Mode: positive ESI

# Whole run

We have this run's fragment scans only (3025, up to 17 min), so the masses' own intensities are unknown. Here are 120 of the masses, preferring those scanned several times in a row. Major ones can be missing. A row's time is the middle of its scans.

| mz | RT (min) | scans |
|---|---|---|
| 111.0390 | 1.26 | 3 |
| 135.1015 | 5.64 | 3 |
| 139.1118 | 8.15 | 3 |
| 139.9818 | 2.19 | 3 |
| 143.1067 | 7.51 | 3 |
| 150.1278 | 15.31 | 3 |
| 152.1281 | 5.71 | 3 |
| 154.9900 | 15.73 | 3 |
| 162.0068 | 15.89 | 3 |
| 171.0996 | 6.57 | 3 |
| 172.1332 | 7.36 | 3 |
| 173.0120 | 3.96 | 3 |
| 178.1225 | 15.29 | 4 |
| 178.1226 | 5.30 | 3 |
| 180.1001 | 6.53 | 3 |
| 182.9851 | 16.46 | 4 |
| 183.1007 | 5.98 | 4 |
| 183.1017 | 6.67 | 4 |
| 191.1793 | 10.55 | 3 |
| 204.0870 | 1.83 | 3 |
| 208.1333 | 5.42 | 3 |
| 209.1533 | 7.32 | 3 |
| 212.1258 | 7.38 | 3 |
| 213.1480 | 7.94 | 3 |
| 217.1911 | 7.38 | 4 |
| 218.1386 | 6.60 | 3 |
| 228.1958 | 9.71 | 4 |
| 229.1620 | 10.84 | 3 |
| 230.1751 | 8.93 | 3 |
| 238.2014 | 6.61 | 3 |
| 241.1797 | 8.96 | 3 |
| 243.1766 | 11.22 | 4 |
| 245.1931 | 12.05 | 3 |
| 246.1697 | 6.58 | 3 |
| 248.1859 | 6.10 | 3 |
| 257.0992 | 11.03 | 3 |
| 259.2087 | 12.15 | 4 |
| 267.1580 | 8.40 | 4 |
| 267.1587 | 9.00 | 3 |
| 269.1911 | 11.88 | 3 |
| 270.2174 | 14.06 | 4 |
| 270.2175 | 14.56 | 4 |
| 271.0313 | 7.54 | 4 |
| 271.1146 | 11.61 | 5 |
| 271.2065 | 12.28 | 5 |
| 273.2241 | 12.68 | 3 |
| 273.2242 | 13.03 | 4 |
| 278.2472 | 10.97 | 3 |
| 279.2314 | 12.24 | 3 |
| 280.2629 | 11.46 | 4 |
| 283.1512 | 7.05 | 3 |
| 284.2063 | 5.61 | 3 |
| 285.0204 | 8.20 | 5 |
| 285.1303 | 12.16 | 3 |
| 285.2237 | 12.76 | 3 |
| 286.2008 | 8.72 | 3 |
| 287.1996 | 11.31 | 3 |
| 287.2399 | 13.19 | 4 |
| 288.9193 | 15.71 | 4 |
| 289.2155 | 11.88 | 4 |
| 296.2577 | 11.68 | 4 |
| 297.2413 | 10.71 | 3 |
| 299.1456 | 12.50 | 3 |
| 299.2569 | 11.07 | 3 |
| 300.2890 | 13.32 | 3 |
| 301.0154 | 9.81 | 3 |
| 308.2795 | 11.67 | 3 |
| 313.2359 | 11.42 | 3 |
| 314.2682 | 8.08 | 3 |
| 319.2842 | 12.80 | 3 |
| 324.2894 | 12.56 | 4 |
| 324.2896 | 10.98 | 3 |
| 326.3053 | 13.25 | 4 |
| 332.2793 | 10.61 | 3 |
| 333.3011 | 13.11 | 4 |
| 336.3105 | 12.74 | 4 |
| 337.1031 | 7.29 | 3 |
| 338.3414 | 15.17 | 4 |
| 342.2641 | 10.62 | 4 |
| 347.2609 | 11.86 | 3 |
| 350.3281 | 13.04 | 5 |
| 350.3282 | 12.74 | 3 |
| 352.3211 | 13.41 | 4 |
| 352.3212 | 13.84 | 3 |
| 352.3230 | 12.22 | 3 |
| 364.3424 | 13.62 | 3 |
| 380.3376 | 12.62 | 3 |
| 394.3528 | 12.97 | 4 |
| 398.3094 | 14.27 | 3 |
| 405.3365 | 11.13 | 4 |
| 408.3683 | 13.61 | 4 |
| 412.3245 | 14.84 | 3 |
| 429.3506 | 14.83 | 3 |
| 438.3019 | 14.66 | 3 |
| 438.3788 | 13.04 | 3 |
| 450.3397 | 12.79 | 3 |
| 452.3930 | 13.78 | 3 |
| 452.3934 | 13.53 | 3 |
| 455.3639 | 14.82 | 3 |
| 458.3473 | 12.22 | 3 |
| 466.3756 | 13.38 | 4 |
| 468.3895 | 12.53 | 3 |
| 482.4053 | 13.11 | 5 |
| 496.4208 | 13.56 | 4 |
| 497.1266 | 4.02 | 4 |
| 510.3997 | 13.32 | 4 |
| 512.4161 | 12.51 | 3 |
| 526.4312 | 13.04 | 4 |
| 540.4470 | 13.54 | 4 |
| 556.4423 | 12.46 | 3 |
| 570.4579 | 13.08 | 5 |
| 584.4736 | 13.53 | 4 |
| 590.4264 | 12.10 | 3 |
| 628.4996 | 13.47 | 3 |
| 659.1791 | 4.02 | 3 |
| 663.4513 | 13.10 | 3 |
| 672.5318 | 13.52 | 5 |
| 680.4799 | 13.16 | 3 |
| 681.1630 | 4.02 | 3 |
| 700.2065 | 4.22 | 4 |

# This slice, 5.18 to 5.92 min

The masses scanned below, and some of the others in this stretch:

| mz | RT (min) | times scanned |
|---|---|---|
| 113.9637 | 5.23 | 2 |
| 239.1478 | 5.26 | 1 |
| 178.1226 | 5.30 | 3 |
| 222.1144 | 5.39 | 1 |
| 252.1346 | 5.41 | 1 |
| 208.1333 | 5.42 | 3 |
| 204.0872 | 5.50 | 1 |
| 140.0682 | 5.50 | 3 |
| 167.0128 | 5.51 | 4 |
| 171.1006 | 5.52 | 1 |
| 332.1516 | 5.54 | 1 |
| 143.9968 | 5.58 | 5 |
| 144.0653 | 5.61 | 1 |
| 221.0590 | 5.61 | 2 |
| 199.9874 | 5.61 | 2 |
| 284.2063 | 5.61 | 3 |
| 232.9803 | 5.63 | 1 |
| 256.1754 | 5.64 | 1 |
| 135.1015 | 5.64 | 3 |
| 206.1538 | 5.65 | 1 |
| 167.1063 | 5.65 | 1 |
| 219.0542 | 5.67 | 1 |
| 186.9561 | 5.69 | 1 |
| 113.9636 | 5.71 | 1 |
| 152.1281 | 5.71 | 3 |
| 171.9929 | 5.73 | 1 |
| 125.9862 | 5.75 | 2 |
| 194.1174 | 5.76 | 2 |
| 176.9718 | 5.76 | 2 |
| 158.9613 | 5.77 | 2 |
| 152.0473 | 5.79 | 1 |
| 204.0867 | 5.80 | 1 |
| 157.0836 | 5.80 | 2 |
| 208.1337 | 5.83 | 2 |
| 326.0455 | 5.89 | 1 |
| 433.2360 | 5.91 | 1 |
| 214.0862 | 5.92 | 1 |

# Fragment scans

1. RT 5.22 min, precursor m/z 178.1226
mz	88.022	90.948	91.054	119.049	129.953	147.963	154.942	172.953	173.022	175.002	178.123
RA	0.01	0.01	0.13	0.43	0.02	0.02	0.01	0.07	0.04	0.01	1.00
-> Composition C11H16NO+; not identified further. Estimated probability 1.00.
Fragment ions:
178.123: C11H16NO+ (precursor)
119.049: C8H7O+ (loss of C3H9N)
91.054: C7H7+ (loss of C4H9NO)
Possible structures for C11H16NO [M]+ (probability):
trimethyl(phenacyl)azanium, C[N+](C)(C)CC(=O)c1ccccc1 0.39
not listed 0.61

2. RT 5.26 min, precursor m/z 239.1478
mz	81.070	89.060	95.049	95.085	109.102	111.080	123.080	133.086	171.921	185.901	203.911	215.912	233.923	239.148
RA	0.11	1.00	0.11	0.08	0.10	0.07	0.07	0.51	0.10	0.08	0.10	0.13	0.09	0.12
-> [M+H]+ of C10H22O6, probably pentaethylene glycol, OCCOCCOCCOCCOCCO. Estimated probability 0.72. Class: Organooxygen compounds.
Fragment ions:
239.148: C10H23O6+ (precursor)
133.086: C6H13O3+ (*CCOCCOCCO)
123.080: C8H11O+
111.080: C7H11O+
109.102: C8H13+
95.085: C7H11+
95.049: C6H7O+
89.060: C4H9O2+ (*CCOCCO)
81.070: C6H9+
Possible structures for C10H22O6 [M+H]+ (probability):
pentaethylene glycol, OCCOCCOCCOCCOCCO 0.72
not listed 0.28

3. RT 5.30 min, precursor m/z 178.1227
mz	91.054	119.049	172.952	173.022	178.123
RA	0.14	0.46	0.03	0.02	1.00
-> Composition C11H16NO+; not identified further. Estimated probability 1.00.
Fragment ions:
178.123: C11H16NO+ (precursor)
119.049: C8H7O+ (loss of C3H9N)
91.054: C7H7+ (loss of C4H9NO)
Possible structures for C11H16NO [M]+ (probability):
trimethyl(phenacyl)azanium, C[N+](C)(C)CC(=O)c1ccccc1 0.39
not listed 0.61

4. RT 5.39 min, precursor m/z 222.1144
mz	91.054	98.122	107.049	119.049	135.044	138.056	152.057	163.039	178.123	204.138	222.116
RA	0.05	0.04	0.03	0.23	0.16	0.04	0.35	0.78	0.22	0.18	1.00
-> Small ions: 138.056 C7H8NO2+, 91.054 C7H7+.

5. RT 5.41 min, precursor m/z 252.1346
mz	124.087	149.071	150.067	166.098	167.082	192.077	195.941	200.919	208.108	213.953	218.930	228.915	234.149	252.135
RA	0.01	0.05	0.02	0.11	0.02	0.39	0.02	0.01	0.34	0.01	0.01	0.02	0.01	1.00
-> Formula candidates: C12H18N3O3+, score 0.89. Top candidate: [M+H]+ of C12H17N3O3. Assuming C12H18N3O3+: assigned ions: 208.108 C10H14N3O2+, 192.077 C9H10N3O2+, 167.082 C8H11N2O2+, 166.098 C8H12N3O+, 150.067 C7H8N3O+, 149.071 C8H9N2O+.

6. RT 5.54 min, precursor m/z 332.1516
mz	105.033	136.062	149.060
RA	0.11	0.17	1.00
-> Formula candidates: C15H26NO5S+, score 0.12.

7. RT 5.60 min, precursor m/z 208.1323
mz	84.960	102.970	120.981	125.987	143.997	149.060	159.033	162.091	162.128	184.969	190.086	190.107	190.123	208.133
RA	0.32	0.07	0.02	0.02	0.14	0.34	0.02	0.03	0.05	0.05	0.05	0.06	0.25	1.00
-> Composition C12H18NO2+; not identified further. This scan alone may not settle the call.

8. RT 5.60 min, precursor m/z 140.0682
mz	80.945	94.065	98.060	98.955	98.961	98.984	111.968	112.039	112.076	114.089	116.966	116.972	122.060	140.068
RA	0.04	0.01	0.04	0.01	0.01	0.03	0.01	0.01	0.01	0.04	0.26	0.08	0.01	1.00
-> Likely inorganic or metal-containing ion. Estimated probability 0.80.

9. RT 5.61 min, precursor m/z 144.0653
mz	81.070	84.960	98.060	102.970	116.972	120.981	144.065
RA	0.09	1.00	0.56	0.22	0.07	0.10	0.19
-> Composition C6H10NO3+; not identified further. This scan alone may not settle the call. Much of the strong signal is not assigned to this ion.

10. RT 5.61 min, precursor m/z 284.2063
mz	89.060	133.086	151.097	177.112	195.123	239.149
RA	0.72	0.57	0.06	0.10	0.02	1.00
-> Tentatively 3,6,9,12,15-Pentaoxaheptadecan-1-ol, CCOCCOCCOCCOCCOCCO (C12H26O6, [M+NH4]+). Estimated probability 0.55.
Fragment ions:
239.149: C10H23O6+ (loss of C2H7N)
151.097: C6H15O4+ (loss of C6H15NO2)
133.086: C6H13O3+
89.060: C4H9O2+
Possible structures for C12H26O6 [M+NH4]+ (probability):
3,6,9,12,15-Pentaoxaheptadecan-1-ol, CCOCCOCCOCCOCCOCCO 0.55
not listed 0.45

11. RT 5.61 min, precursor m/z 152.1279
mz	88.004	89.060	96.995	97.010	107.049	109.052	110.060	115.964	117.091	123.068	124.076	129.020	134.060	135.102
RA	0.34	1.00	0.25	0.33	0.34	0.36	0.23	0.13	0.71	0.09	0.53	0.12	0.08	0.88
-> Composition C6H18NO3+; not identified further. This scan alone may not settle the call.

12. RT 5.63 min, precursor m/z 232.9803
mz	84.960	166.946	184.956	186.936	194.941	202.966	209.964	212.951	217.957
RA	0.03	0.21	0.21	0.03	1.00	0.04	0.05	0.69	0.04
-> Likely inorganic or metal-containing ion. Estimated probability 0.80.

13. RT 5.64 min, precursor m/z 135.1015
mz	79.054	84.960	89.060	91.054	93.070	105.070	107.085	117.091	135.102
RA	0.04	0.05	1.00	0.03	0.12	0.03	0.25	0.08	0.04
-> Tentatively 2-(2-Ethoxyethoxy)ethanol, CCOCCOCCO (C6H14O3, [M+H]+). Estimated probability 0.54. Class: Organooxygen compounds.
Fragment ions:
135.102: C6H15O3+ (precursor)
117.091: C6H13O2+ (loss of H2O)
89.060: C4H9O2+ (loss of C2H6O)
Possible structures for C6H14O3 [M+H]+ (probability):
2-(2-Ethoxyethoxy)ethanol, CCOCCOCCO 0.54
not listed 0.46

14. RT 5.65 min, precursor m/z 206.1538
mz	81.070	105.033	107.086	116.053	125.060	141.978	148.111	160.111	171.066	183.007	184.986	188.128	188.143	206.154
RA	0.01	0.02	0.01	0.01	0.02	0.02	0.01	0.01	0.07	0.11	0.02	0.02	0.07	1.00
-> Ion formula probably C13H20NO+.

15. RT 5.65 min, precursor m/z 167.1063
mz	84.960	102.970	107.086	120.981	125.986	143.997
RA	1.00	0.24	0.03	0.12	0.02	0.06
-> Ion formula probably C10H15O2+. Much of the strong signal is not assigned to this ion.

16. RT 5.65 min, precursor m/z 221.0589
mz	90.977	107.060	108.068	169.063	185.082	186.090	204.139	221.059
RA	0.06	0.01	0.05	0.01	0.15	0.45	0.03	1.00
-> C10H10ClN4+; most likely C10H9ClN4 as [M+H]+. No structure assigned. Estimated probability 0.97.
Fragment ions:
221.059: C10H10ClN4+ (precursor)
186.090: C10H10N4+•
185.082: C10H9N4+ (loss of HCl)
108.068: C6H8N2+•
Possible structures for C10H9ClN4 [M+H]+ (probability):
4-N-(6-chloropyridazin-3-yl)benzene-1,4-diamine, Nc1ccc(Nc2ccc(Cl)nn2)cc1 0.15
4-N-(5-chloropyrimidin-2-yl)benzene-1,4-diamine, Nc1ccc(Nc2ncc(Cl)cn2)cc1 0.04
Nc1ccc(Nc2nccc(Cl)n2)cc1 (in silico) 0.03
not listed 0.78

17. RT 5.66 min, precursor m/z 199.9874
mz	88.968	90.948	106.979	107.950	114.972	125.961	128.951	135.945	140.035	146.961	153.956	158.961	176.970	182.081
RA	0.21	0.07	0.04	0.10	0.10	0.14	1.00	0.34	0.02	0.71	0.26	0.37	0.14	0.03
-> Likely inorganic or metal-containing ion. Estimated probability 0.80.

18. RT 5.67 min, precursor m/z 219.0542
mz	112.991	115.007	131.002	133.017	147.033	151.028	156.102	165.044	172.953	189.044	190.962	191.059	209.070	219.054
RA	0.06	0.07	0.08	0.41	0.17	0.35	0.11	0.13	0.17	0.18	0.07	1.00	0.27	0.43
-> Likely calcium adduct ion: CaC7H15O5+. Estimated probability 0.96.

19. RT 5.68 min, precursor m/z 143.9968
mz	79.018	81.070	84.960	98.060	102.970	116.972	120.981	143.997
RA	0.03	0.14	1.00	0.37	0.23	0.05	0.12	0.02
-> Likely calcium adduct ion: CaC3H6NO3+. Estimated probability 0.58.

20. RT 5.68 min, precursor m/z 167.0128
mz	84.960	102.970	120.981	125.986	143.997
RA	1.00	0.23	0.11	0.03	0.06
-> Likely calcium adduct ion: CaC5H7N2O2+. Estimated probability 0.89.

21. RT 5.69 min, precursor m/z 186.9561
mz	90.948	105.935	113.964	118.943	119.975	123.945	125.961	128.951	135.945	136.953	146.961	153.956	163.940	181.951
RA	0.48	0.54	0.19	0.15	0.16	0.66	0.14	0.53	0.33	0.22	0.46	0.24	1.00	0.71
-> Likely inorganic or metal-containing ion. Estimated probability 0.80.

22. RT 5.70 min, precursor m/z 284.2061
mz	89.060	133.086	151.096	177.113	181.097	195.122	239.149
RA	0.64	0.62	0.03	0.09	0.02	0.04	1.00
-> Tentatively 3,6,9,12,15-Pentaoxaheptadecan-1-ol, CCOCCOCCOCCOCCOCCO (C12H26O6, [M+NH4]+). Estimated probability 0.55.
Fragment ions:
239.149: C10H23O6+ (loss of C2H7N)
133.086: C6H13O3+
89.060: C4H9O2+
Possible structures for C12H26O6 [M+NH4]+ (probability):
3,6,9,12,15-Pentaoxaheptadecan-1-ol, CCOCCOCCOCCOCCOCCO 0.55
not listed 0.45

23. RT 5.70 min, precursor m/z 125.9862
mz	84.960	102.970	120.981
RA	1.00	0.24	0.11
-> Likely calcium adduct ion: CaC3H4NO2+. Estimated probability 0.65.

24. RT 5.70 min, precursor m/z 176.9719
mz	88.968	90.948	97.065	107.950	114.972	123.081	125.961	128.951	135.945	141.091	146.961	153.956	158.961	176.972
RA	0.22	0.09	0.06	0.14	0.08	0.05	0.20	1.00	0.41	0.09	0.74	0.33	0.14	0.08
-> Likely inorganic or metal-containing ion. Estimated probability 0.80.

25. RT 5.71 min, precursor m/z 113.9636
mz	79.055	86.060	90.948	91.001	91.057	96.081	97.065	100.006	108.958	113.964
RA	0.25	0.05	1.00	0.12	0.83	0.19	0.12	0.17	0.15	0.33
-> No annotation.

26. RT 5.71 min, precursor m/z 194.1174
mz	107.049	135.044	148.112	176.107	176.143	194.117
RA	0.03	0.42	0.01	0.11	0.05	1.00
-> C11H16NO2+; most likely C11H15NO2 as [M+H]+. No structure assigned. Estimated probability 0.85.
Fragment ions:
194.117: C11H16NO2+ (precursor)
176.107: C11H14NO+ (loss of H2O)
135.044: C8H7O2+ (loss of C3H9N)
107.049: C7H7O+ (loss of C4H9NO)
Possible structures for C11H15NO2 [M+H]+ (probability):
2-phenyl-2-(propylamino)acetic acid, CCCNC(C(=O)O)c1ccccc1 0.09
2-phenyl-2-(trimethylazaniumyl)acetate, C[N+](C)(C)C(C(=O)[O-])c1ccccc1 0.07
not listed 0.84

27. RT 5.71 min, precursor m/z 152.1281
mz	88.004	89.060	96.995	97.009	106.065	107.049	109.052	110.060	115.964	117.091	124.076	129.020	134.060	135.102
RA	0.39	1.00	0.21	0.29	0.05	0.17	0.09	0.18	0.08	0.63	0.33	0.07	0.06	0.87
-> Appears at about the same time as scan 13, and together they fit one molecule, C6H14O3, as [M+H]+ there and [M+NH4]+ here. That would make the ion C6H18NO3+.
Fragment ions:
135.102: C6H15O3+ (loss of NH3)
117.091: C6H13O2+ (loss of H2O + NH3)
89.060: C4H9O2+
Possible structures for C6H14O3 [M+NH4]+ (probability):
2-(2-Ethoxyethoxy)ethanol, CCOCCOCCO 0.09
1,1'-oxydi-2-propanol, CC(O)COCC(C)O 0.09
3-(3-hydroxypropoxy)propan-1-ol, OCCCOCCCO 0.04
Diglyme, COCCOCCOC 0.04
not listed 0.74

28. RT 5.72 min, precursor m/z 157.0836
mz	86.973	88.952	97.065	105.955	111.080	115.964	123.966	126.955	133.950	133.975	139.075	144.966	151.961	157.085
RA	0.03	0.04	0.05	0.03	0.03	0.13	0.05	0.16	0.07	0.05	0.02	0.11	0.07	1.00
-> Ion formula probably C6H14NaO3+. Another ion of the same compound would help confirm this.

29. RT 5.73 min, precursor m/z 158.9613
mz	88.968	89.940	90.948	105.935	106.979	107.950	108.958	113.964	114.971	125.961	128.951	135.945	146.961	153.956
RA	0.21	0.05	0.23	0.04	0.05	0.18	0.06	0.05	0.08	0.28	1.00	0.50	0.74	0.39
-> Likely salt cluster ion. Estimated probability 0.80.

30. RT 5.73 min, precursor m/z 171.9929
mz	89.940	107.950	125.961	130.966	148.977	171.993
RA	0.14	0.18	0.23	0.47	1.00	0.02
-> Likely inorganic or metal-containing ion. Estimated probability 0.80.

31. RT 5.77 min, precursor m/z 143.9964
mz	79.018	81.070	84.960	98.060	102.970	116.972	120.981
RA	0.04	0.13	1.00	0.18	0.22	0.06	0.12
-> Likely calcium adduct ion: CaC3H6NO3+. Estimated probability 0.58.

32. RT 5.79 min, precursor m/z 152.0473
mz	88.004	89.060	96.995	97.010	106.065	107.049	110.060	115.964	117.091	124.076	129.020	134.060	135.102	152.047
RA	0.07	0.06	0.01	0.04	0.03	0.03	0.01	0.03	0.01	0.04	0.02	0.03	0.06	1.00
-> Small ions: 89.060 C4H9O2+.

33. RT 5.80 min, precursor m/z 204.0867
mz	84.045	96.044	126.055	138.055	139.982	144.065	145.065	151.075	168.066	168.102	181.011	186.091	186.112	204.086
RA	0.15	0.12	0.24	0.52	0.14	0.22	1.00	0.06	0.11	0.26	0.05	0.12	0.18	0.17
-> Composition C8H14NO5+; not identified further.

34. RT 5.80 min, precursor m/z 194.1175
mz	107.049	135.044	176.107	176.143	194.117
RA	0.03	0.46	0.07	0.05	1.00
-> Tentatively 2-phenyl-2-(propylamino)acetic acid, CCCNC(C(=O)O)c1ccccc1 (C11H15NO2, [M+H]+). Estimated probability 0.59.
Fragment ions:
194.117: C11H16NO2+ (precursor)
176.107: C11H14NO+ (loss of H2O)
135.044: C8H7O2+ (loss of C3H9N)
107.049: C7H7O+ (loss of C4H9NO)
Possible structures for C11H15NO2 [M+H]+ (probability):
2-phenyl-2-(propylamino)acetic acid, CCCNC(C(=O)O)c1ccccc1 0.59
not listed 0.41

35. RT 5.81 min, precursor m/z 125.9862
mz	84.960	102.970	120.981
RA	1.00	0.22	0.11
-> Likely calcium adduct ion: CaC3H4NO2+. Estimated probability 0.65.

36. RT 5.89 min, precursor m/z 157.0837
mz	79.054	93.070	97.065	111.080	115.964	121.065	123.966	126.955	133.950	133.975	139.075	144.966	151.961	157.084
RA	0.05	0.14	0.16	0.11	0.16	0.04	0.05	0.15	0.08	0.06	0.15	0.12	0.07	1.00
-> Composition C6H14NaO3+; not identified further. Another ion of the same compound would help confirm this.

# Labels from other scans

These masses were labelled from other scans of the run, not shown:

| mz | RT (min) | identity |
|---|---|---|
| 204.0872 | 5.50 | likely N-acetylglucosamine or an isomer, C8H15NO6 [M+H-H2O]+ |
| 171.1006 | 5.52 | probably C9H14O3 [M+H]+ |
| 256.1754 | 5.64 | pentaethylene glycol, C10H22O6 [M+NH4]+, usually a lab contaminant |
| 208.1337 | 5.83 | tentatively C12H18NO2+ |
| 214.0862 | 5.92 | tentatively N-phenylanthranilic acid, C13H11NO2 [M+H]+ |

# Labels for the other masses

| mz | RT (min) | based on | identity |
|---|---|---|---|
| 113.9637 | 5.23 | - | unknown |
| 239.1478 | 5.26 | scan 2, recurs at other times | likely pentaethylene glycol, C10H22O6 [M+H]+, usually a lab contaminant (perhaps background, or a peak's tail) |
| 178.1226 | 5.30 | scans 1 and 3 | C11H16NO+ |
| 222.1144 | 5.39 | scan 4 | unknown |
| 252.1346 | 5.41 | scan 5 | unknown |
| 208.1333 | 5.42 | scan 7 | probably C12H18NO2+ |
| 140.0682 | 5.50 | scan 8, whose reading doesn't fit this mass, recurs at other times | unknown (perhaps background, or a peak's tail) |
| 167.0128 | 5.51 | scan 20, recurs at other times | probably a calcium adduct ion (perhaps background, or a peak's tail) |
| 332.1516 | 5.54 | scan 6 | unknown |
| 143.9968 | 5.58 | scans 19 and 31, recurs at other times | probably a calcium adduct ion (perhaps background, or a peak's tail) |
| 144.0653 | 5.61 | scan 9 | probably C6H10NO3+ (the spectrum may be mixed) |
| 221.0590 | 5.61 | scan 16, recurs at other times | probably C10H9ClN4 [M+H]+ (perhaps background, or a peak's tail) |
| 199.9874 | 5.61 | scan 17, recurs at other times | probably an inorganic or metal-containing ion (perhaps background, or a peak's tail) |
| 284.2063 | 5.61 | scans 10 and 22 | tentatively 3,6,9,12,15-Pentaoxaheptadecan-1-ol, C12H26O6 [M+NH4]+, usually a lab contaminant |
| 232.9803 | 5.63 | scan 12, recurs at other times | probably an inorganic or metal-containing ion (perhaps background, or a peak's tail) |
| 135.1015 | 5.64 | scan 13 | tentatively 2-(2-Ethoxyethoxy)ethanol, C6H14O3 [M+H]+, usually a lab contaminant |
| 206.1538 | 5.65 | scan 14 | tentatively C13H20NO+ |
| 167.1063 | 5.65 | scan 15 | tentatively C10H15O2+ (the spectrum may be mixed) |
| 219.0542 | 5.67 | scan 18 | probably a calcium adduct ion |
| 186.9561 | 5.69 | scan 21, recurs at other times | probably an inorganic or metal-containing ion (perhaps background, or a peak's tail) |
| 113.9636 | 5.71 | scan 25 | unknown |
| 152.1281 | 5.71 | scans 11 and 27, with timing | probably [M+NH4]+ of the molecule that gives 135.1015 (tentatively 2-(2-Ethoxyethoxy)ethanol), usually a lab contaminant |
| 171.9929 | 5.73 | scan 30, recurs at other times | probably an inorganic or metal-containing ion (perhaps background, or a peak's tail) |
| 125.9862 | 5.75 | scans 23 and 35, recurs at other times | probably a calcium adduct ion (perhaps background, or a peak's tail) |
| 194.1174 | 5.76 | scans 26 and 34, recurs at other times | tentatively 2-phenyl-2-(propylamino)acetic acid, C11H15NO2 [M+H]+ (perhaps background, or a peak's tail) |
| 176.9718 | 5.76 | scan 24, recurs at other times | probably an inorganic or metal-containing ion (perhaps background, or a peak's tail) |
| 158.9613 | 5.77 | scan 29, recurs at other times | probably a salt cluster ion (perhaps background, or a peak's tail) |
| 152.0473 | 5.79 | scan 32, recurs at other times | unknown (perhaps background, or a peak's tail) |
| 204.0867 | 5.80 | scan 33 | probably C8H14NO5+ |
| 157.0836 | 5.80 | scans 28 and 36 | tentatively C6H14NaO3+ |
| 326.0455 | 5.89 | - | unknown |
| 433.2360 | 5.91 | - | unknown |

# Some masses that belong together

- At 5.64 min, 2 masses probably come from one molecule, tentatively 2-(2-Ethoxyethoxy)ethanol (C6H14O3), usually a lab contaminant: 135.1015 [M+H]+ and 152.1281 [M+NH4]+.